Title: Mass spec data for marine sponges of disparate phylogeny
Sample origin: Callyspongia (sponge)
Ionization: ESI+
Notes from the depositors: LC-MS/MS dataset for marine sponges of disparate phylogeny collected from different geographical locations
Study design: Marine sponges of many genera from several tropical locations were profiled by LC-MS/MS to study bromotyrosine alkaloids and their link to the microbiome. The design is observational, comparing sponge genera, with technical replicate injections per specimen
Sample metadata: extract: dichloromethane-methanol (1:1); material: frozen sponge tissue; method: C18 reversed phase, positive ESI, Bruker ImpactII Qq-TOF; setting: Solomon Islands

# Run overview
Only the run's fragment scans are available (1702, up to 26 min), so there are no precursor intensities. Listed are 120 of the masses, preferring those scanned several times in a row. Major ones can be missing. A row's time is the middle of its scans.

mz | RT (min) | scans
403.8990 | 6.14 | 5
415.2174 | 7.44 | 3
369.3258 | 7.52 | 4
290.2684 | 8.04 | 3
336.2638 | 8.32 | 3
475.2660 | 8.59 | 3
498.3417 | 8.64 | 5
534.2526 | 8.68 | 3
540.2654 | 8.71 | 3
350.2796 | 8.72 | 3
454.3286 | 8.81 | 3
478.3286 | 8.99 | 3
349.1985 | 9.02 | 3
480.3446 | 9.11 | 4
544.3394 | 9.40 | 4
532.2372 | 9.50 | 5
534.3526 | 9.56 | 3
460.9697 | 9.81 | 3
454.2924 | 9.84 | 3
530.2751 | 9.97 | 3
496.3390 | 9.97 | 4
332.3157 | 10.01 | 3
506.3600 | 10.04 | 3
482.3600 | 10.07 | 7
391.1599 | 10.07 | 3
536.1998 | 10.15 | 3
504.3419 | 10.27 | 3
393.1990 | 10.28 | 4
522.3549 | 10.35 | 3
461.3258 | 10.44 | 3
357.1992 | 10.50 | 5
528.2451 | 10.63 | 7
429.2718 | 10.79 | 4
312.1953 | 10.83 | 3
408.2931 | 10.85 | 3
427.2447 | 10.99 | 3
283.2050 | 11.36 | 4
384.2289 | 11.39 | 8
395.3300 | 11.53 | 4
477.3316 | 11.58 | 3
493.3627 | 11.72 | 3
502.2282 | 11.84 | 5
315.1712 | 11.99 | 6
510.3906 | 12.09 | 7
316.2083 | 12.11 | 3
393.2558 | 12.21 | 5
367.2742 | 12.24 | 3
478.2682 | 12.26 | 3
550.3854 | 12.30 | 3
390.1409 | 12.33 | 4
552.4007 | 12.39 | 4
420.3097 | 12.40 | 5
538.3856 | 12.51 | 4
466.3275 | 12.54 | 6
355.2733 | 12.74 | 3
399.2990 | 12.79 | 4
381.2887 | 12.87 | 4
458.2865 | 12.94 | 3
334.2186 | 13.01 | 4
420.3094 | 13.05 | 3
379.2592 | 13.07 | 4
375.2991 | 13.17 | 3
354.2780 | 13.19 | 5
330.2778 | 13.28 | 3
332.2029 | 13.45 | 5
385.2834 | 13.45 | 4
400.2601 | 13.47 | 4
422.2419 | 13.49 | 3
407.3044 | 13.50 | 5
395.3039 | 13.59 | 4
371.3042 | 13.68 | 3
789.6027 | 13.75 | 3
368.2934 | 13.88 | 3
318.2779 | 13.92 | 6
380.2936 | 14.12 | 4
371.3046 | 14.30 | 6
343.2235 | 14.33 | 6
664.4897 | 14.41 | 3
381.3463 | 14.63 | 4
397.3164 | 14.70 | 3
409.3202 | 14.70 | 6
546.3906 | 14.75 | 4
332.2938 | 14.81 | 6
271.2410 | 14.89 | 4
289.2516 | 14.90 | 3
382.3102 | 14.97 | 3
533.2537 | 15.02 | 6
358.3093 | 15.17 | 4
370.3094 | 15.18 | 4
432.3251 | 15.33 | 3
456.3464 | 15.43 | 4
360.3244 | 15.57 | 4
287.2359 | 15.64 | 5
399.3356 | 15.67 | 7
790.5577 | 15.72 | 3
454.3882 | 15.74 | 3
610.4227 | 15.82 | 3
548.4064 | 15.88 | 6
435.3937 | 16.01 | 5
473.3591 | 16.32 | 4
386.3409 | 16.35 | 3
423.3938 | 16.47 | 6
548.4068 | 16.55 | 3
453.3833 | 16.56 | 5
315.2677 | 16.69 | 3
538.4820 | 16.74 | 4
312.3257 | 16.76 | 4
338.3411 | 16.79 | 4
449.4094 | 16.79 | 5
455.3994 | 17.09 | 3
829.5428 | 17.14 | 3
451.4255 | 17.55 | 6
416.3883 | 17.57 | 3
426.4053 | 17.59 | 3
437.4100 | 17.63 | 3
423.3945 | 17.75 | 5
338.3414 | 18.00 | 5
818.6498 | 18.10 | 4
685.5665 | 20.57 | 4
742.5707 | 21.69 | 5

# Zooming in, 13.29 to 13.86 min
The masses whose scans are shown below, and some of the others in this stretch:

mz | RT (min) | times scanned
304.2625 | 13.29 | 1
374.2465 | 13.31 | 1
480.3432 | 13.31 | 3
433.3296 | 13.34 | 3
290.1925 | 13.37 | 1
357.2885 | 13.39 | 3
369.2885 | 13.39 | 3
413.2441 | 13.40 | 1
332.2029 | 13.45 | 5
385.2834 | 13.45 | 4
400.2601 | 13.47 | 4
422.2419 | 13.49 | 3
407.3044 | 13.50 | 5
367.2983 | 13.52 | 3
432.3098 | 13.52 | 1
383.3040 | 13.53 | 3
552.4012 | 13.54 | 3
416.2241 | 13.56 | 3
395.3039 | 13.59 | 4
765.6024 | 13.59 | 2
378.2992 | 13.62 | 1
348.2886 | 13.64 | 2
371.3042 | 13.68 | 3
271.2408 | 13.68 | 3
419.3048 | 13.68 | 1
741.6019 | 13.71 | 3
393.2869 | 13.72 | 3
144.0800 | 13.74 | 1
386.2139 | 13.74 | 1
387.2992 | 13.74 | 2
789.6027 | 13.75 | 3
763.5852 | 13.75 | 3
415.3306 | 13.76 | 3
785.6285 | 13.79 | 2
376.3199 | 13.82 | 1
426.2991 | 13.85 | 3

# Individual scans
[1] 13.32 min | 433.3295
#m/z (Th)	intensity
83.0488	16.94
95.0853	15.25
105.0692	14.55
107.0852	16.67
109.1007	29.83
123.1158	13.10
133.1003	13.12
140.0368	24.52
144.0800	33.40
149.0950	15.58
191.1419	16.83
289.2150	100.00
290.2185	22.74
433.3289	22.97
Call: Ion formula C27H45O4+; adduct and structure open.
Candidates for C27H44O4 [M+H]+, with the chance of each: Gitogenin, CC1CCC2(OC1)OC1CC3C4CCC5CC(O)C(O)CC5(C)C4CCC3(C)C1C2C: 41%; 5beta-spirostan-1beta,3alpha-diol, CC1CCC2(OC1)OC1CC3C4CCC5CC(O)CC(O)C5(C)C4CCC3(C)C1C2C: 4%; Calcitetrol, C=C1C(=CC=C2CCCC3(C)C2CCC3C(C)CCC(O)C(C)(C)O)CC(O)CC1O: 4%; Chlorogenin, CC1CCC2(OC1)OC1CC3C4CC(O)C5CC(O)CCC5(C)C4CCC3(C)C1C2C: 4%; not listed: 47%

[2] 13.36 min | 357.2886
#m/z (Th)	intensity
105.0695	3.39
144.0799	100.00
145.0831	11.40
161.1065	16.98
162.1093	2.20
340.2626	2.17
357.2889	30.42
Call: [M+H]+ of tryptamine-C13:0 (C23H36N2O); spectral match. [nH]1cc(CCNC(=O)CCCCCCCCCCCC)c2ccccc12 Chain, branch and double-bond positions are not determined.

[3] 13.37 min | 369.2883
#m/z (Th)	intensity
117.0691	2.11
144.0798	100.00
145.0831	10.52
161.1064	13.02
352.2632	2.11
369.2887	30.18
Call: Likely formula C24H36N2O ([M+H]+, ion C24H37N2O+).

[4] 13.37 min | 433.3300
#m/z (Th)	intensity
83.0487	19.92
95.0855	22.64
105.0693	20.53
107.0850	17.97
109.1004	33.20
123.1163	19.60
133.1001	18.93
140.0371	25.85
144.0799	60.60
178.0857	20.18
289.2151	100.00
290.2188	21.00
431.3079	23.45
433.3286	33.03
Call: Ion formula C27H45O4+; adduct and structure open.
Candidates for C27H44O4 [M+H]+, with the chance of each: Calcitetrol, C=C1C(=CC=C2CCCC3(C)C2CCC3C(C)CCC(O)C(C)(C)O)CC(O)CC1O: 22%; 3beta,4beta-dihydroxycholest-5-en-26-oate, CC(CCCC(C)C1CCC2C3CC=C4C(O)C(O)CCC4(C)C3CCC12C)C(=O)O: 8%; 3beta,7alpha-Dihydroxy-5-cholestenoate, CC(CCCC(C)C1CCC2C3C(O)C=C4CC(O)CCC4(C)C3CCC12C)C(=O)O: 6%; CC(C)=CCCC(C)C1CCC2C3CC(=O)C4(O)CC(O)CC(O)C4(C)C3CCC12C: 4%; not listed: 60%

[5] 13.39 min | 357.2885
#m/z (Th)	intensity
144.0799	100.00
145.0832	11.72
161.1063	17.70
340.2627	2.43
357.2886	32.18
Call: [M+H]+, C23H36N2O, CCCCCCCCCCCCC(=O)NCCc1c[nH]c2ccccc12, tryptamine-C13:0 [level 2] Chain isomers are possible.

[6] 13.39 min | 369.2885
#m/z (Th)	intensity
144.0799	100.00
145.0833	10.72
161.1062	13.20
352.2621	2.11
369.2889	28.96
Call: Likely formula C24H36N2O ([M+H]+, ion C24H37N2O+).

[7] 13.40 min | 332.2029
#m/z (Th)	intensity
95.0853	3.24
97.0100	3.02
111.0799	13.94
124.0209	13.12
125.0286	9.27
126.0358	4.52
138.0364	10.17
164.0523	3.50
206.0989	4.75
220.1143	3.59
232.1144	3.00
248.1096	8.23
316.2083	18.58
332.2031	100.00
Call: Best ion formula, uncertain: C20H30NOS+.

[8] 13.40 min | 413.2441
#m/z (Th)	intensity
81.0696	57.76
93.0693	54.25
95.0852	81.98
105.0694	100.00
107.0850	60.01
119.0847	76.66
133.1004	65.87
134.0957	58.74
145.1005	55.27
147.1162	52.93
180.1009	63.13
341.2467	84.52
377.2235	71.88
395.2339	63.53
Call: Best ion formula, uncertain: C23H38ClO4+.

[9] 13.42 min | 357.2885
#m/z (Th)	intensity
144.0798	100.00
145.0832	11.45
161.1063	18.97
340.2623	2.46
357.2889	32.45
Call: tryptamine-C13:0, C23H36N2O, [M+H]+, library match (level 2). SMILES CCCCCCCCCCCCC(=O)NCCc1c[nH]c2ccccc12 The spectrum does not place double bonds or branches.

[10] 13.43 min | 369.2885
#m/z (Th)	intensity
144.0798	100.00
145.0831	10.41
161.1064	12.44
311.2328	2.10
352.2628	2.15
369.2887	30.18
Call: Likely formula C24H36N2O ([M+H]+, ion C24H37N2O+).

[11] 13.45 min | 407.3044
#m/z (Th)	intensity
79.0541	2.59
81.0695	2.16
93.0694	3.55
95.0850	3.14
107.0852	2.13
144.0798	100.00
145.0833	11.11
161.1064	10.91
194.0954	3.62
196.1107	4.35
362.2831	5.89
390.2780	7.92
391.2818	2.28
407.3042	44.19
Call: Likely formula C27H38N2O ([M+H]+, ion C27H39N2O+).

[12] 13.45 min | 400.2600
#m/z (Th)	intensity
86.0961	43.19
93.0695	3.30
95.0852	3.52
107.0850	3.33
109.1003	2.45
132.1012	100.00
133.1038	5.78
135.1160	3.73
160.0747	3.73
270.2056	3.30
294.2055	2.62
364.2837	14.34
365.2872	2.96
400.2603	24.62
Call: Losses from the precursor: HCl to 364.2837. By mass alone: 86.0961 C5H12N+.

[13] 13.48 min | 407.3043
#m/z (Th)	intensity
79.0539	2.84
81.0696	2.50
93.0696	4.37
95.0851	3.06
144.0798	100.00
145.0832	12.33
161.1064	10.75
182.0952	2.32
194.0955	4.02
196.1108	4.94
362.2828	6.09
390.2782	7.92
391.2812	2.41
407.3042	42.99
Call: Likely formula C27H38N2O ([M+H]+, ion C27H39N2O+). Likely class: Indoles and derivatives.

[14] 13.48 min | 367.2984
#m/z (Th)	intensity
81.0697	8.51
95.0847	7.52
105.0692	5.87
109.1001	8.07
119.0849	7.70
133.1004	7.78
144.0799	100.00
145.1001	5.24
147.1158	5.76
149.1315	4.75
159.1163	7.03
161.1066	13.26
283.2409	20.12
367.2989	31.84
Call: Best ion formula, uncertain: C26H39O+. This spectrum alone may not be enough to confirm it. Much of the strong signal is not assigned to this ion.

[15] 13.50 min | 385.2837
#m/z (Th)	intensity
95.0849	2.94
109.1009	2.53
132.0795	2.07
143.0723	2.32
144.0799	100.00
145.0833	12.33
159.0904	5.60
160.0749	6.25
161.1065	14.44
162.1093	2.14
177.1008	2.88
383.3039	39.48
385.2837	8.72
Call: Likely formula C24H36N2O2 ([M+H]+, ion C24H37N2O2+).

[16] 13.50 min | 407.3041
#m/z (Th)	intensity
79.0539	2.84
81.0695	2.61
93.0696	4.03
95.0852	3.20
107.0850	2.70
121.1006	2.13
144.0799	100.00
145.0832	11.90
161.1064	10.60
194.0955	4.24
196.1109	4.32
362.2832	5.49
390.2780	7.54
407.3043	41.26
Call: Likely formula C27H38N2O ([M+H]+, ion C27H39N2O+).

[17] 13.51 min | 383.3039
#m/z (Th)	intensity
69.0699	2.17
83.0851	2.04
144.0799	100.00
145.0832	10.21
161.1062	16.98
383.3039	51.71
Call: Likely formula C25H38N2O ([M+H]+, ion C25H39N2O+). Likely class: Indoles and derivatives.

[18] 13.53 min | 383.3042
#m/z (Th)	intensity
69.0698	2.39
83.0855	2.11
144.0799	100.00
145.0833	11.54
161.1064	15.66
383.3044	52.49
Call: Ion formula C25H39N2O+; adduct and structure open.

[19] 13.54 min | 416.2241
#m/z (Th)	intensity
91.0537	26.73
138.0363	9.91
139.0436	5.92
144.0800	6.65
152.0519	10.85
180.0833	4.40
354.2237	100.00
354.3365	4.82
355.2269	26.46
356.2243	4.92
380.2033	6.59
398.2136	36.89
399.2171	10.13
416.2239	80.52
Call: Likely formula C24H33NO3S ([M+H]+, ion C24H34NO3S+).

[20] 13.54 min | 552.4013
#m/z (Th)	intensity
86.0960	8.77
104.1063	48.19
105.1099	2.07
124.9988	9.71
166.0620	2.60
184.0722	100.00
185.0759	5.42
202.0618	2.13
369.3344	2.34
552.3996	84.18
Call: Level 3: LPC 20:0 | C28H58NO7P | [M+H]+.

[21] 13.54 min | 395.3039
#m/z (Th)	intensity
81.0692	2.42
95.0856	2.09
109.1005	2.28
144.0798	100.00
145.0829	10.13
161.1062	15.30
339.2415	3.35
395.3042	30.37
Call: Likely formula C26H38N2O ([M+H]+, ion C26H39N2O+). Likely class: Indoles and derivatives.

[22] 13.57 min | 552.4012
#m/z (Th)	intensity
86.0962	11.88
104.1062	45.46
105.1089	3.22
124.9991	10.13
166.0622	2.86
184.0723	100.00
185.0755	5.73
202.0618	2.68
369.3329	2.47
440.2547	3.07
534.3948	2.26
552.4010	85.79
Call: Fragments are those of a lysophosphatidylcholine. Mass fits LPC 20:0, C28H58NO7P, as [M+H]+. Branching and the place of the chain on the backbone are not determined.

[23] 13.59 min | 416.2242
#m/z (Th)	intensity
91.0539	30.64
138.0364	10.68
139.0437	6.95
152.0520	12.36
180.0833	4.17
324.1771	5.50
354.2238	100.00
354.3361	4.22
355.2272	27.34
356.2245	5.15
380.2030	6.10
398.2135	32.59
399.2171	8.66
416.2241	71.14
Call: Likely formula C24H33NO3S ([M+H]+, ion C24H34NO3S+).

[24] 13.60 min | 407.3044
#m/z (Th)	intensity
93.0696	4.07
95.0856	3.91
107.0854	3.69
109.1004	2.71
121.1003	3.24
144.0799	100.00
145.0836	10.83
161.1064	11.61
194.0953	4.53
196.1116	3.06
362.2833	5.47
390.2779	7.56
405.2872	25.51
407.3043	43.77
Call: Likely formula C27H38N2O ([M+H]+, ion C27H39N2O+).

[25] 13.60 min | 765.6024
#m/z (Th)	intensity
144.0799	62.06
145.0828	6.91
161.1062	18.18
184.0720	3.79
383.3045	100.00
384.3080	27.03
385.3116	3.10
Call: Elutes with scan 17, and the two masses fit one molecule, C25H38N2O, as [M+H]+ there and [2M+H]+ here. The ion is then C50H77N4O2+.

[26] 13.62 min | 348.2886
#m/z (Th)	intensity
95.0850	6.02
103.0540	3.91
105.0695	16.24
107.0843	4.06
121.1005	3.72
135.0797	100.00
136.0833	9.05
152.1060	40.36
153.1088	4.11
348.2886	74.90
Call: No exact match. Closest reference: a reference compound, CCCCCCCCCCCCC(=O)NCCc1ccc(O)cc1 ([M+H]+ 334.2741), shifted by +14.0157 (+CH2). 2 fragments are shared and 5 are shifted. Ion C22H38NO2+, neutral C22H37NO2. Probably one more CH2 (methylated form or homolog); the site is not known. The link is tentative.

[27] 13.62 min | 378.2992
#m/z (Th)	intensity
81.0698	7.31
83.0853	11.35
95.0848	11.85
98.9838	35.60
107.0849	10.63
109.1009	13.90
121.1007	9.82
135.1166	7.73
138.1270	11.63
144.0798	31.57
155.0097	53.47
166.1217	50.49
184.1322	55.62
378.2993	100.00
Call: Best ion formula, uncertain: C23H40NO3+.

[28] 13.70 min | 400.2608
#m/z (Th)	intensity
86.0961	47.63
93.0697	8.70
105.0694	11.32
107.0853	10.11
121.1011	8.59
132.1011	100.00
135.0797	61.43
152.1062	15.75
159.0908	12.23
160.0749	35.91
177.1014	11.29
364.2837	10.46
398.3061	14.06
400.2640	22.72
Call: Best ion formula, uncertain: C26H35NNaO+. Another ion of the same compound would help confirm this.

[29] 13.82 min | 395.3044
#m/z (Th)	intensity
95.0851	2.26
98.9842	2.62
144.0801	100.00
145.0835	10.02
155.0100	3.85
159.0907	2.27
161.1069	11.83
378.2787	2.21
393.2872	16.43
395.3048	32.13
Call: Likely formula C26H38N2O ([M+H]+, ion C26H39N2O+). Likely class: Indoles and derivatives.

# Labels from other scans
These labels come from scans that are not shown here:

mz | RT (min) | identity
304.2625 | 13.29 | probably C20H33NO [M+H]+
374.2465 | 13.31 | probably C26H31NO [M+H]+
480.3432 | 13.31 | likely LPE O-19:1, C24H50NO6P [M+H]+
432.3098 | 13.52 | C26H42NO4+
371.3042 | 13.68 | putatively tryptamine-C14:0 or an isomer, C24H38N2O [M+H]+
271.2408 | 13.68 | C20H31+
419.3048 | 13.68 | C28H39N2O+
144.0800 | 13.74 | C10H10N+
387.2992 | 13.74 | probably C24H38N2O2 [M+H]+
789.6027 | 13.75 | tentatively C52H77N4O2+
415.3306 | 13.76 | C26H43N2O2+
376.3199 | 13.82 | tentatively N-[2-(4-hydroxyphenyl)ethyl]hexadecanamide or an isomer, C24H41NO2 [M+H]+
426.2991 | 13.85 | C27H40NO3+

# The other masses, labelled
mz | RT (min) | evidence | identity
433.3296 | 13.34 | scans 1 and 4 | C27H45O4+
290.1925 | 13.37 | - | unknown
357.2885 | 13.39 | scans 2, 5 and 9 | putatively tryptamine-C13:0 or an isomer, C23H36N2O [M+H]+
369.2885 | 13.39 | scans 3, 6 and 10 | probably C24H36N2O [M+H]+
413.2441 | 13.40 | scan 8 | tentatively C23H38ClO4+
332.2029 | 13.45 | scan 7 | tentatively C20H30NOS+
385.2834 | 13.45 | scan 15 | probably C24H36N2O2 [M+H]+
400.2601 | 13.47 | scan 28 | tentatively C26H35NNaO+
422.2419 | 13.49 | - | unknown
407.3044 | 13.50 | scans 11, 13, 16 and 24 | probably C27H38N2O [M+H]+
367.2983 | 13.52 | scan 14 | tentatively C26H39O+ (the spectrum may be mixed)
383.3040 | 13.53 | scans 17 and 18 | probably C25H38N2O [M+H]+
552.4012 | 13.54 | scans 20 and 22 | LPC 20:0, C28H58NO7P [M+H]+
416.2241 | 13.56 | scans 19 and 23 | probably C24H33NO3S [M+H]+
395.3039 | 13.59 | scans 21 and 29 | probably C26H38N2O [M+H]+
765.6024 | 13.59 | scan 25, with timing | probably [2M+H]+ of the molecule that gives 383.3040 (C25H38N2O)
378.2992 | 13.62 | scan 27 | tentatively C23H40NO3+
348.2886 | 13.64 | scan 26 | probably C22H37NO2 [M+H]+
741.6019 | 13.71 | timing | probably [2M+H]+ of the molecule that gives 371.3042 (putatively tryptamine-C14:0 or an isomer)
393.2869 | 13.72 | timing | probably [M+Na]+ of the molecule that gives 371.3042 (putatively tryptamine-C14:0 or an isomer)
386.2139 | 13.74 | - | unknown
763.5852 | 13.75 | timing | probably [2M+Na]+ of the molecule that gives 371.3042 (putatively tryptamine-C14:0 or an isomer)
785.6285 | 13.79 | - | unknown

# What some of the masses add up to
- At 13.53 min, 2 masses probably come from one molecule, C25H38N2O: 383.3040 [M+H]+ and 765.6024 [2M+H]+.
- At 13.68 min, 4 masses probably come from one molecule, putatively tryptamine-C14:0 or an isomer (C24H38N2O): 371.3042 [M+H]+, 393.2869 [M+Na]+, 741.6019 [2M+H]+ and 763.5852 [2M+Na]+.